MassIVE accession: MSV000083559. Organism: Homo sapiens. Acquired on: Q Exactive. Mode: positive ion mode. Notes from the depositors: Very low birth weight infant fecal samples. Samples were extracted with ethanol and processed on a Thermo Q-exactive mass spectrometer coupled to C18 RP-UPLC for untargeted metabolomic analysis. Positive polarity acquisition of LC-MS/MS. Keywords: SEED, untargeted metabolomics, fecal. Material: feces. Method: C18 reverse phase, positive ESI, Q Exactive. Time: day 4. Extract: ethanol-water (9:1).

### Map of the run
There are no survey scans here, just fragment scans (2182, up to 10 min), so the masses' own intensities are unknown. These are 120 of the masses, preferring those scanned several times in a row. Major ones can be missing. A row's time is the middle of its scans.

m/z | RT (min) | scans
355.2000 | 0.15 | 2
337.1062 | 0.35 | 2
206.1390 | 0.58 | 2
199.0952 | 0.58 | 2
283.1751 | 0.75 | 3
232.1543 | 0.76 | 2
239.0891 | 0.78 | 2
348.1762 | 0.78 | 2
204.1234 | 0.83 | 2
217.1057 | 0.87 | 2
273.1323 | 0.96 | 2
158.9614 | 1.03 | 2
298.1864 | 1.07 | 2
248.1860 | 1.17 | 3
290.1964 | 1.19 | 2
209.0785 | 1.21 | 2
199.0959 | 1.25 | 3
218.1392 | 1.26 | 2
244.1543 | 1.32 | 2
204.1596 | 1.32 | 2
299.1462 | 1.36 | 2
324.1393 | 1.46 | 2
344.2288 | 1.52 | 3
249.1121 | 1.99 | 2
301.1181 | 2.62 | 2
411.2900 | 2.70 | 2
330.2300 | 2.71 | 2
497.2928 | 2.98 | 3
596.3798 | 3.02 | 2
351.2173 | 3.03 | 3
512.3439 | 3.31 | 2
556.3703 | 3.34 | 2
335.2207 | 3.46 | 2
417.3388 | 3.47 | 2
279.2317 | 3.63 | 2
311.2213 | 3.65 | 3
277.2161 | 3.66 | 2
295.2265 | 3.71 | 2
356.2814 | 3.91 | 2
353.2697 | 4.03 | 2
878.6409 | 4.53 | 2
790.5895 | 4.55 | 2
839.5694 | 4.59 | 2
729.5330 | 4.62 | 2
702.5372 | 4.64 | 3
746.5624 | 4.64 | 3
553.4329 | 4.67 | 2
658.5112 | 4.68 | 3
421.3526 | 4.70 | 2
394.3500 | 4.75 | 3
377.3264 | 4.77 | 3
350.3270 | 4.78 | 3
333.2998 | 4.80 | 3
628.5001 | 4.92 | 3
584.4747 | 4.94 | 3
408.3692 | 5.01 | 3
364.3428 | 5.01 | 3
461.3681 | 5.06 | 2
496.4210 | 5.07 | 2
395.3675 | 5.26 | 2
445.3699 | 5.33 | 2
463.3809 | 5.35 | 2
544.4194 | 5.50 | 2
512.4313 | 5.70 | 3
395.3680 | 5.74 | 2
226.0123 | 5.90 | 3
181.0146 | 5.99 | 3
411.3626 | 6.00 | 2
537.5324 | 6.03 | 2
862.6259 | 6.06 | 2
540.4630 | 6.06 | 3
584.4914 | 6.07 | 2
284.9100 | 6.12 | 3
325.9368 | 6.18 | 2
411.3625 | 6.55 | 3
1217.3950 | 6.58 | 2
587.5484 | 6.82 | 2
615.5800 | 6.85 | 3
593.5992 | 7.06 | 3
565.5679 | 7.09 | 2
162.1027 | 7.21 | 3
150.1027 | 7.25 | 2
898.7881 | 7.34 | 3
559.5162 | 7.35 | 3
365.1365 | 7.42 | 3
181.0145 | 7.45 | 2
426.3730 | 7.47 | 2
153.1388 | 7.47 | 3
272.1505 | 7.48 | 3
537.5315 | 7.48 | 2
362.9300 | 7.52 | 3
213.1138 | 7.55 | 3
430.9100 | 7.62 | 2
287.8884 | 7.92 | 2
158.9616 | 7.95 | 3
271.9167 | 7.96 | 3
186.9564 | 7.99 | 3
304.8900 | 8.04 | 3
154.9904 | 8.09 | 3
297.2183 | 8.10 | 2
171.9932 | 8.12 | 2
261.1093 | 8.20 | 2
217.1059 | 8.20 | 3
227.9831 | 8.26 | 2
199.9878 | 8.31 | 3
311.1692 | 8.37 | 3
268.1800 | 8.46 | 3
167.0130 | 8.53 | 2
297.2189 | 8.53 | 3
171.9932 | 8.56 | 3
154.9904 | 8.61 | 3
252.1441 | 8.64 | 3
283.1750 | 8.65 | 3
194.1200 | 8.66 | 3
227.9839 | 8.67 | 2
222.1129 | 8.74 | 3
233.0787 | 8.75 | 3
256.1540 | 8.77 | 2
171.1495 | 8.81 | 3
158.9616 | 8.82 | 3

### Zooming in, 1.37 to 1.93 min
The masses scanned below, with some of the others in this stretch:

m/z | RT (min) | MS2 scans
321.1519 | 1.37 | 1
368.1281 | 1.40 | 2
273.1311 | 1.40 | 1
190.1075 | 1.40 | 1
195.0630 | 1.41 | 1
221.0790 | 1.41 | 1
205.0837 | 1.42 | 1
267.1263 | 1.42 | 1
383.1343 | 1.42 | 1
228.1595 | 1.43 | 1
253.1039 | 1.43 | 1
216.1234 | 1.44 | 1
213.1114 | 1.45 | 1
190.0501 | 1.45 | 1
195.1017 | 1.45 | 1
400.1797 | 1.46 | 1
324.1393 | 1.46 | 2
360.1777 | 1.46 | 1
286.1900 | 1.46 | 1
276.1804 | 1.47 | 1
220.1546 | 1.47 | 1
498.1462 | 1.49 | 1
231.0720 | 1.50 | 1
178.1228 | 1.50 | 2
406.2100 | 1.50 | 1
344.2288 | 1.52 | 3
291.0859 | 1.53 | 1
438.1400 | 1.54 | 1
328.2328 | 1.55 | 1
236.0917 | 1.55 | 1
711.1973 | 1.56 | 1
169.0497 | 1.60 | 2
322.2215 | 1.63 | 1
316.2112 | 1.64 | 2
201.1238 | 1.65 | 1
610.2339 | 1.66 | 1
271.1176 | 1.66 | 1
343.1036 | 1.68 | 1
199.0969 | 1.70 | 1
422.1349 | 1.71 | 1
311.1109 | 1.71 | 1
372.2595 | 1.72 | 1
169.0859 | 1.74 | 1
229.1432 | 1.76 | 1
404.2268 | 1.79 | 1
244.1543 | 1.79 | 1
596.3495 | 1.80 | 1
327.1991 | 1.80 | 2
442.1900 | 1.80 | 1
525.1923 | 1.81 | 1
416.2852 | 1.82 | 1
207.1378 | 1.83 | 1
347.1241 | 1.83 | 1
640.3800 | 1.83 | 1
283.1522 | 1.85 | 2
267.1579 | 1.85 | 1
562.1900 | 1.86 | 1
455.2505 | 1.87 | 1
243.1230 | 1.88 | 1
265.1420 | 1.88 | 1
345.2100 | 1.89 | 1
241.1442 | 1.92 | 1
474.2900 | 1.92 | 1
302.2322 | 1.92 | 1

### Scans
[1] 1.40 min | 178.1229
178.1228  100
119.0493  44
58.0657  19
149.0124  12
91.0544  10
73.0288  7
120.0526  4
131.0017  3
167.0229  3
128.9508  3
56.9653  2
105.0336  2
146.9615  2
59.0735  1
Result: Likely formula C11H16NO ([M]+, ion C11H16NO+).
Chance of each structure for C11H16NO [M]+: trimethyl(phenacyl)azanium, C[N+](C)(C)CC(=O)c1ccccc1, p=0.51 | something else, p=0.49
Peak assignments: 178.1228 precursor | 119.0493 C8H7O+ (loss of C3H9N) | 105.0336 C7H5O+ (loss of C4H11N) | 91.0544 C7H7+ (loss of C4H9NO) | 58.0657 C3H8N+

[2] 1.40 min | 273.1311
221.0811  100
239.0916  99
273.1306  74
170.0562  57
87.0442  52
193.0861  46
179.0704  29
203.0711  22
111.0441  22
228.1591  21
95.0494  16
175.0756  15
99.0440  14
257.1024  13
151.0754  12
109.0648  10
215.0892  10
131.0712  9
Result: Ion formula probably C11H22NaO6+. This ion alone may not settle the call.

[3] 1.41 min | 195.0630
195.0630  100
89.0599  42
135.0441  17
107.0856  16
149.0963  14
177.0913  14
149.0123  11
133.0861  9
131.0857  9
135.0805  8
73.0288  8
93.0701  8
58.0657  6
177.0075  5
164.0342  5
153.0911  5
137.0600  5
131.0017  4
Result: Ion formula probably C8H12NaO4+. A better scan would help confirm this.
Peak assignments: 195.0630 precursor | 137.0600 C8H9O2+ | 135.0441 C8H7O2+ | 93.0701 C7H9+ | 89.0599 C4H9O2+ | 73.0288 C3H5O2+

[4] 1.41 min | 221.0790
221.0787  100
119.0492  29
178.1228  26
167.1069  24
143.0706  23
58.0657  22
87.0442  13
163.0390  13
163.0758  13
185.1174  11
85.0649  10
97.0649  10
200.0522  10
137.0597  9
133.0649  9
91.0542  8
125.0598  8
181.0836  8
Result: Likely formula C10H14O4 ([M+Na]+, ion C10H14NaO4+).
Chance of each structure for C10H14O4 [M+Na]+: Guaifenesin, COc1ccccc1OCC(O)CO, p=0.17 | something else, p=0.83
Peak assignments: 221.0787 precursor | 163.0758 C10H11O2+ | 143.0706 C7H11O3+ (loss of C3H3NaO) | 137.0597 C8H9O2+ (loss of C2H5NaO2) | 133.0649 C9H9O+ | 125.0598 C7H9O2+ (loss of C3H5NaO2) | 119.0492 C8H7O+ | 97.0649 C6H9O+ | 91.0542 C7H7+ | 87.0442 C4H7O2+ | 85.0649 C5H9O+

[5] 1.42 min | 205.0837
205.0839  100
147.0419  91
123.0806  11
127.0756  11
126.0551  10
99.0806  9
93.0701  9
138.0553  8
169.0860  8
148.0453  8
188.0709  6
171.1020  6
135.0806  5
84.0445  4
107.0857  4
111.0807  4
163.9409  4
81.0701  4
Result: Ion formula probably C10H14NaO3+.
Chance of each structure for C10H14O3 [M+Na]+: 2,2,6-trimethyl-7,7a-dihydro-3aH-1,3-benzodioxol-4-one, CC1=CC(=O)C2OC(C)(C)OC2C1, p=0.05 | 2,2-dimethyl-4,4a,8,8a-tetrahydro-1,3-benzodioxin-5-one, CC1(C)OCC2C(=O)C=CCC2O1, p=0.04 | 2,2,3a-trimethyl-4,7a-dihydro-1,3-benzodioxol-5-one, CC1(C)OC2C=CC(=O)CC2(C)O1, p=0.03 | something else, p=0.88
Peak assignments: 205.0839 precursor | 169.0860 C9H13O3+ (loss of CHNa) | 147.0419 C7H8NaO2+ (loss of C3H6O) | 135.0806 C9H11O+ (loss of CH3NaO2) | 127.0756 C7H11O2+ (loss of C3H3NaO) | 123.0806 C8H11O+ (loss of C2H3NaO2) | 111.0807 C7H11O+ (loss of C3H3NaO2) | 107.0857 C8H11+ (loss of C2H3NaO3) | 99.0806 C6H11O+ | 93.0701 C7H9+ | 81.0701 C6H9+

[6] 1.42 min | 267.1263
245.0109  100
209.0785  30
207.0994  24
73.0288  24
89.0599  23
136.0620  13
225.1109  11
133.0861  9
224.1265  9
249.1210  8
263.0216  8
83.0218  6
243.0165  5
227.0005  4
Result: Small ions: 89.0599 C4H9O2+, 73.0288 C3H5O2+. Often a marker: 89.0599 (polyethylene glycol unit); isomers are possible.

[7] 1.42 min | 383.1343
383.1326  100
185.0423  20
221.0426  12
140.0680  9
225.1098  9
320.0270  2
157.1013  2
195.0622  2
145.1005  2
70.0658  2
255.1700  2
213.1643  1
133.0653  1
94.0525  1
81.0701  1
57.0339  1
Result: Small ions: 157.1013 C12H13+, 81.0701 C6H9+, 70.0658 C4H8N+.

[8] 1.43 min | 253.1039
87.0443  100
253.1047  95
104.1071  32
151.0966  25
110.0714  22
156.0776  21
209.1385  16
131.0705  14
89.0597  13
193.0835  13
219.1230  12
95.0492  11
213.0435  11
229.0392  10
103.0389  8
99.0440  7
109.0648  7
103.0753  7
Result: Likely formula C11H18O5 ([M+Na]+, ion C11H18NaO5+). A better scan would help confirm this.
Peak assignments: 253.1047 precursor | 193.0835 C9H14NaO3+ (loss of C2H4O2) | 151.0966 C6H15O4+ | 131.0705 C6H11O3+ | 109.0648 C7H9O+ | 103.0753 C5H11O2+ | 103.0389 C4H7O3+ | 99.0440 C5H7O2+ | 95.0492 C6H7O+ | 89.0597 C4H9O2+ | 87.0443 C4H7O2+

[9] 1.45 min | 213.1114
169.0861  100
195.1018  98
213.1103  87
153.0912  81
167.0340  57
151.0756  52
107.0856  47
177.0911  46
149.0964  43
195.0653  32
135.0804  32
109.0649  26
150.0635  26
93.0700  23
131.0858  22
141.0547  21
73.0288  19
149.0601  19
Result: Mass differences fit H2O to 195.1018, 2 H2O to 177.0911, C2H4O2 to 153.0912, CH2O2 + H2O to 149.0964. Tentative formulas, best first: C11H17O4+, score 0.86. Under C11H17O4+: assigned ions: 195.1018 C11H15O3+, 177.0911 C11H13O2+, 169.0861 C9H13O3+, 153.0912 C9H13O2+, 151.0756 C9H11O2+, 149.0964 C10H13O+, 149.0601 C9H9O2+, 141.0547 C7H9O3+, 135.0804 C9H11O+, 131.0858 C10H11+, 109.0649 C7H9O+, 107.0856 C8H11+, 93.0700 C7H9+, 73.0288 C3H5O2+.

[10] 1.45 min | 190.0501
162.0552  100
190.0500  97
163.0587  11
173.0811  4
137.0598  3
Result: [M+H]+ of C10H7NO3, probably Kynurenic acid, O=C(O)c1cc(=O)c2ccccc2[nH]1.
Chance of each structure for C10H7NO3 [M+H]+: Kynurenic acid, O=C(O)c1cc(=O)c2ccccc2[nH]1, p=0.78 | something else, p=0.22
Peak assignments: 190.0500 precursor | 162.0552 C9H8NO2+ (loss of CO)

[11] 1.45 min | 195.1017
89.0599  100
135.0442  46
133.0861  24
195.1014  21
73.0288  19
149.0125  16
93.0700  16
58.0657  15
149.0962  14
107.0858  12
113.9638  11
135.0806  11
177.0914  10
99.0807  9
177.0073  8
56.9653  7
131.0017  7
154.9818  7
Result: Likely formula C11H14O3 ([M+H]+, ion C11H15O3+).
Peak assignments: 195.1014 precursor | 177.0914 C11H13O2+ (loss of H2O) | 149.0962 C10H13O+ (loss of CH2O2) | 135.0806 C9H11O+ (loss of C2H4O2) | 135.0442 C8H7O2+ (loss of C3H8O) | 107.0858 C8H11+ (loss of C3H4O3) | 99.0807 C6H11O+ (loss of C5H4O2) | 93.0700 C7H9+ | 73.0288 C3H5O2+

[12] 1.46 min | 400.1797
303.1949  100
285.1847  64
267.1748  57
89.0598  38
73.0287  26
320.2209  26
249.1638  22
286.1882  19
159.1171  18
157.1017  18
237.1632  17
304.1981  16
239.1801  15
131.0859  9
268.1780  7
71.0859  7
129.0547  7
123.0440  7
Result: Ion formula probably C15H30NO11+. A better scan would help confirm this. Some main peaks are unassigned, so the spectrum may be mixed.

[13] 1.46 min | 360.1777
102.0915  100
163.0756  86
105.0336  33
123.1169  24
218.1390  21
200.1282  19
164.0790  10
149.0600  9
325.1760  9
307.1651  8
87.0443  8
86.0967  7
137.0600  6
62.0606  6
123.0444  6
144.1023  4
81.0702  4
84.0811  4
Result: Small ions: 123.1169 C9H15+, 123.0444 C7H7O2+, 87.0443 C4H7O2+, 86.0967 C5H12N+, 62.0606 C2H8NO+. Tentative formulas, best first: C15H26N3O7+, score 0.19.

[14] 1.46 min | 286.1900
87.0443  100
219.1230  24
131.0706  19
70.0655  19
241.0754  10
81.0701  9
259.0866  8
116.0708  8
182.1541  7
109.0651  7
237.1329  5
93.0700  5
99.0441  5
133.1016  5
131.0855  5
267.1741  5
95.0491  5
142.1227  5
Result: Small ions: 109.0651 C7H9O+, 93.0700 C7H9+, 81.0701 C6H9+, 70.0655 C4H8N+. Often a marker: 70.0655 (proline immonium); isomers are possible.

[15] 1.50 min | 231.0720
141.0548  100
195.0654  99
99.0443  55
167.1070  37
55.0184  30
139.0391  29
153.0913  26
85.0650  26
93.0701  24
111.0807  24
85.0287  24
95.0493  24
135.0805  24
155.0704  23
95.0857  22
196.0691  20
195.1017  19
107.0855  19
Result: Not annotated.

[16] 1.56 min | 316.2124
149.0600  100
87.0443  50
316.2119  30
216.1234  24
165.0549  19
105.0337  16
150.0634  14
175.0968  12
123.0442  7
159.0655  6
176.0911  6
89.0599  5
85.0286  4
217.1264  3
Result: Likely formula C16H29NO5 ([M+H]+, ion C16H30NO5+). A better scan would help confirm this.
Chance of each structure for C16H29NO5 [M+H]+: COC(=O)CCC(=O)OCCN1C(C)(C)CC(O)CC1(C)C, p=0.44 | C=C(CC(=O)OC)OOCCN1C(C)(C)CC(O)CC1(C)C, p=0.05 | COC(=O)CCC(=O)OCCN1C(C)(C)CCC(O)C1(C)C, p=0.03 | something else, p=0.48
Peak assignments: 316.2119 precursor | 216.1234 C10H18NO4+ | 176.0911 C7H14NO4+ | 175.0968 C8H15O4+ | 165.0549 C9H9O3+ | 159.0655 C7H11O4+ | 149.0600 C9H9O2+ | 123.0442 C7H7O2+ | 105.0337 C7H5O+ | 89.0599 C4H9O2+ | 87.0443 C4H7O2+ | 85.0286 C4H5O2+

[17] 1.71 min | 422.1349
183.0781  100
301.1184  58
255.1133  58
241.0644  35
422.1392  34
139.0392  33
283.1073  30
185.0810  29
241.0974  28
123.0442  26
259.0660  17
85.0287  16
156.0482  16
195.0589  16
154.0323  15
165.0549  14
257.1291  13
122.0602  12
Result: Small ions: 85.0287 C4H5O2+.

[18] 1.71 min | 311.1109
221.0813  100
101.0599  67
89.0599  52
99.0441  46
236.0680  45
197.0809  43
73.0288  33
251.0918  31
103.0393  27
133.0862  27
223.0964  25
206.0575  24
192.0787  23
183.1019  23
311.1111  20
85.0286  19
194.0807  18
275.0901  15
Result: Mass differences fit 2 H2O to 275.0901. Small ions: 133.0862 C6H13O3+, 103.0393 C4H7O3+, 89.0599 C4H9O2+, 85.0286 C4H5O2+, 73.0288 C3H5O2+. Often a marker: 133.0862 (polyethylene glycol unit), 89.0599 (polyethylene glycol unit); isomers are possible. Tentative formulas, best first: C13H20NaO7+, score 0.42.

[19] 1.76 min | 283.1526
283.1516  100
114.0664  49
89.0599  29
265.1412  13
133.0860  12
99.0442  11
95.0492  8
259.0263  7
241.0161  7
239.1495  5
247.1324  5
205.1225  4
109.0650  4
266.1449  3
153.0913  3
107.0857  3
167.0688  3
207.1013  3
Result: Likely formula C13H24O5 ([M+Na]+, ion C13H24NaO5+). A better scan would help confirm this.
Peak assignments: 283.1516 precursor | 265.1412 C13H22NaO4+ (loss of H2O) | 205.1225 C13H17O2+ | 167.0688 C7H12NaO3+ | 153.0913 C9H13O2+ | 133.0860 C6H13O3+ | 109.0650 C7H9O+ | 107.0857 C8H11+ | 99.0442 C5H7O2+ | 95.0492 C6H7O+ | 89.0599 C4H9O2+

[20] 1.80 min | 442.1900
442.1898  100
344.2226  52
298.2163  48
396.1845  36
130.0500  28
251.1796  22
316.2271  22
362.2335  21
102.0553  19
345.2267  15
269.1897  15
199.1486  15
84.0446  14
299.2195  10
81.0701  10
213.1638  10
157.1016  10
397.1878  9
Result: Ion formula probably C21H32NO7S+.
Peak assignments: 442.1898 precursor | 396.1845 C20H30NO5S+ (loss of CH2O2) | 362.2335 C21H32NO4+ (loss of SO3) | 344.2226 C21H30NO3+ (loss of H2O4S) | 316.2271 C20H30NO2+ | 298.2163 C20H28NO+ | 269.1897 C19H25O+ | 251.1796 C19H23+ | 213.1638 C16H21+ | 199.1486 C15H19+ | 157.1016 C12H13+ | 130.0500 C5H8NO3+ | 102.0553 C4H8NO2+ | 84.0446 C4H6NO+ | 81.0701 C6H9+

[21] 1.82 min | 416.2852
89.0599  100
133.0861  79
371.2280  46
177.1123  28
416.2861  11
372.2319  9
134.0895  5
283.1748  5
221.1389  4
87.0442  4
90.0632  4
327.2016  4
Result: Likely formula C18H38O9 ([M+NH4]+, ion C18H42NO9+).
Chance of each structure for C18H38O9 [M+NH4]+: 3,6,9,12,15,18,21,24-octaoxahexacosan-1-ol, CCOCCOCCOCCOCCOCCOCCOCCOCCO, p=0.41 | something else, p=0.59
Peak assignments: 416.2861 precursor | 371.2280 C16H35O9+ (loss of C2H7N) | 283.1748 C12H27O7+ | 177.1123 C8H17O4+ | 133.0861 C6H13O3+ | 89.0599 C4H9O2+

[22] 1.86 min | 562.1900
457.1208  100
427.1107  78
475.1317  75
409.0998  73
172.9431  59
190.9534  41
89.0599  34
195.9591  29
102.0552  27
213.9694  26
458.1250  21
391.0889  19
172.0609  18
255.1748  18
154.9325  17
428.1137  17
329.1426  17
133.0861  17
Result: Small ions: 102.0552 C4H8NO2+, 89.0599 C4H9O2+. Often a marker: 89.0599 (polyethylene glycol unit); isomers are possible.

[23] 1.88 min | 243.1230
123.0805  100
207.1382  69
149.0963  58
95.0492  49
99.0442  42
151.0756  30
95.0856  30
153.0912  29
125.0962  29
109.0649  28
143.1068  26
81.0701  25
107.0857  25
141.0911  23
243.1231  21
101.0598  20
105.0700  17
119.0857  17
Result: Likely formula C12H18O5 ([M+H]+, ion C12H19O5+).
Peak assignments: 243.1231 precursor | 153.0912 C9H13O2+ (loss of C3H6O3) | 151.0756 C9H11O2+ (loss of C3H8O3) | 149.0963 C10H13O+ (loss of C2H6O4) | 143.1068 C8H15O2+ | 141.0911 C8H13O2+ | 125.0962 C8H13O+ | 123.0805 C8H11O+ | 119.0857 C9H11+ | 109.0649 C7H9O+ | 107.0857 C8H11+ | 105.0700 C8H9+ | 101.0598 C5H9O2+ | 99.0442 C5H7O2+ | 95.0856 C7H11+ | 95.0492 C6H7O+ | 81.0701 C6H9+

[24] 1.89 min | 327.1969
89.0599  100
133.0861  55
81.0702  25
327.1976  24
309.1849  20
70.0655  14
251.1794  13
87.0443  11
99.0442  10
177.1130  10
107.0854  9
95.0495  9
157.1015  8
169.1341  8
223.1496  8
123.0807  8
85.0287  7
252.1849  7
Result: Small ions: 169.1341 C9H17N2O+, 157.1015 C12H13+, 123.0807 C8H11O+, 107.0854 C8H11+, 95.0495 C6H7O+, 89.0599 C4H9O2+, 87.0443 C4H7O2+, 85.0287 C4H5O2+, 81.0702 C6H9+, 70.0655 C4H8N+. Often a marker: 89.0599 (polyethylene glycol unit); isomers are possible.

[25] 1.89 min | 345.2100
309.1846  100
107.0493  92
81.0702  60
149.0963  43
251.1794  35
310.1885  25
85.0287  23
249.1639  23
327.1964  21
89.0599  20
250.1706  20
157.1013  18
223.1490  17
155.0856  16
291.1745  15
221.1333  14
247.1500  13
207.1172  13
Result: Small ions: 157.1013 C12H13+, 155.0856 C12H11+, 89.0599 C4H9O2+, 85.0287 C4H5O2+, 81.0702 C6H9+. Often a marker: 89.0599 (polyethylene glycol unit); isomers are possible.

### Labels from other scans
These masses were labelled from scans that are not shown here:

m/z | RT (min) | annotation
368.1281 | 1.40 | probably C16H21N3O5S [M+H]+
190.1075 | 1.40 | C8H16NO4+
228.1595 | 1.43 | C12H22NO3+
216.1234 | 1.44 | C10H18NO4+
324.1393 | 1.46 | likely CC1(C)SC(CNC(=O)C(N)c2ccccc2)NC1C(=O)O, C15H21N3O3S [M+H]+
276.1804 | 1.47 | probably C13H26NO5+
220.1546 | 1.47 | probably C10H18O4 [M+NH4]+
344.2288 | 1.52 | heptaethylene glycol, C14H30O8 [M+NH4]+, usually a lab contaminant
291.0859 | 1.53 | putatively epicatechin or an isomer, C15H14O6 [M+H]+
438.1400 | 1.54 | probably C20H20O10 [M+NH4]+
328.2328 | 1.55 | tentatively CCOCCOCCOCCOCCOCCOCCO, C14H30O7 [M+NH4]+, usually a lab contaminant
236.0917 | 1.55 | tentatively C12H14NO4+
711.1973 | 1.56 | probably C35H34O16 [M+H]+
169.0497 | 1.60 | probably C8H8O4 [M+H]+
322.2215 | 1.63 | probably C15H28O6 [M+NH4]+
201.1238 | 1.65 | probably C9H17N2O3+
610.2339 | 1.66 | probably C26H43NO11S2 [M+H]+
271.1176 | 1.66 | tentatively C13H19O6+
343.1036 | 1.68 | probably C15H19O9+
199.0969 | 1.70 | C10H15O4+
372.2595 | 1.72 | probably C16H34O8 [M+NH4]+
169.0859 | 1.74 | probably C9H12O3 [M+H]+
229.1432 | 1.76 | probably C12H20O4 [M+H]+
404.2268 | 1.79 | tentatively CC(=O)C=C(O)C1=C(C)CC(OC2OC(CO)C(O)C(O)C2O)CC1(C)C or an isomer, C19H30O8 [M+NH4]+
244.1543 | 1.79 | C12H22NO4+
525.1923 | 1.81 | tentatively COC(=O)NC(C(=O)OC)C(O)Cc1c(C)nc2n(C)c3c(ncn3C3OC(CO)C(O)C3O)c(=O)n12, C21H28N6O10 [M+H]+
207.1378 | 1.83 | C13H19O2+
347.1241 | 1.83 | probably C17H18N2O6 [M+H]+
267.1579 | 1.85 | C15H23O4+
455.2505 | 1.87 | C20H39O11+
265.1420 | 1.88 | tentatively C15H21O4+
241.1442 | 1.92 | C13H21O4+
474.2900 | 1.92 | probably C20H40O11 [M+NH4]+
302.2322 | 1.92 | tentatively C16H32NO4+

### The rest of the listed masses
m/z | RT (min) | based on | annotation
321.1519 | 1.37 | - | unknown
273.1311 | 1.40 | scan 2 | tentatively C11H22NaO6+
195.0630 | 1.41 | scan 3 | tentatively C8H12NaO4+
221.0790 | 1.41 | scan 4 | probably C10H14O4 [M+Na]+
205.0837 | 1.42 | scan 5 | tentatively C10H14NaO3+
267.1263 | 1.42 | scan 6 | unknown
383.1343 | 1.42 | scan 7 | unknown
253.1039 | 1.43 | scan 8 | probably C11H18O5 [M+Na]+
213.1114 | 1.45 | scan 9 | unknown
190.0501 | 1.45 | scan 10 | likely Kynurenic acid, C10H7NO3 [M+H]+
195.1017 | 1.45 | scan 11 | probably C11H14O3 [M+H]+
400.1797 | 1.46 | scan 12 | tentatively C15H30NO11+ (the spectrum may be mixed)
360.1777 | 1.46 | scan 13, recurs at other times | unknown (perhaps background, or a peak's tail)
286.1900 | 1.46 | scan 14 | unknown
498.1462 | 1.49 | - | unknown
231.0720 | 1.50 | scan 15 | unknown
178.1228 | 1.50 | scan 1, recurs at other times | probably C11H16NO [M]+ (perhaps background, or a peak's tail)
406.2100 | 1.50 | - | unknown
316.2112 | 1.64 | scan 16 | probably C16H29NO5 [M+H]+
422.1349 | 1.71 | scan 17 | unknown
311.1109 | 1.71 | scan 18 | unknown
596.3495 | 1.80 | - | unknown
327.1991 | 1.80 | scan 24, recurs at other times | unknown (perhaps background, or a peak's tail)
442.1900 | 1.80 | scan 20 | tentatively C21H32NO7S+
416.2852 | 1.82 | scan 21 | probably C18H38O9 [M+NH4]+
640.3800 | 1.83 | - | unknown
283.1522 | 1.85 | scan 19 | probably C13H24O5 [M+Na]+
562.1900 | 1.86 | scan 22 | unknown
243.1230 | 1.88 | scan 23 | probably C12H18O5 [M+H]+
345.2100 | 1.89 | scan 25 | unknown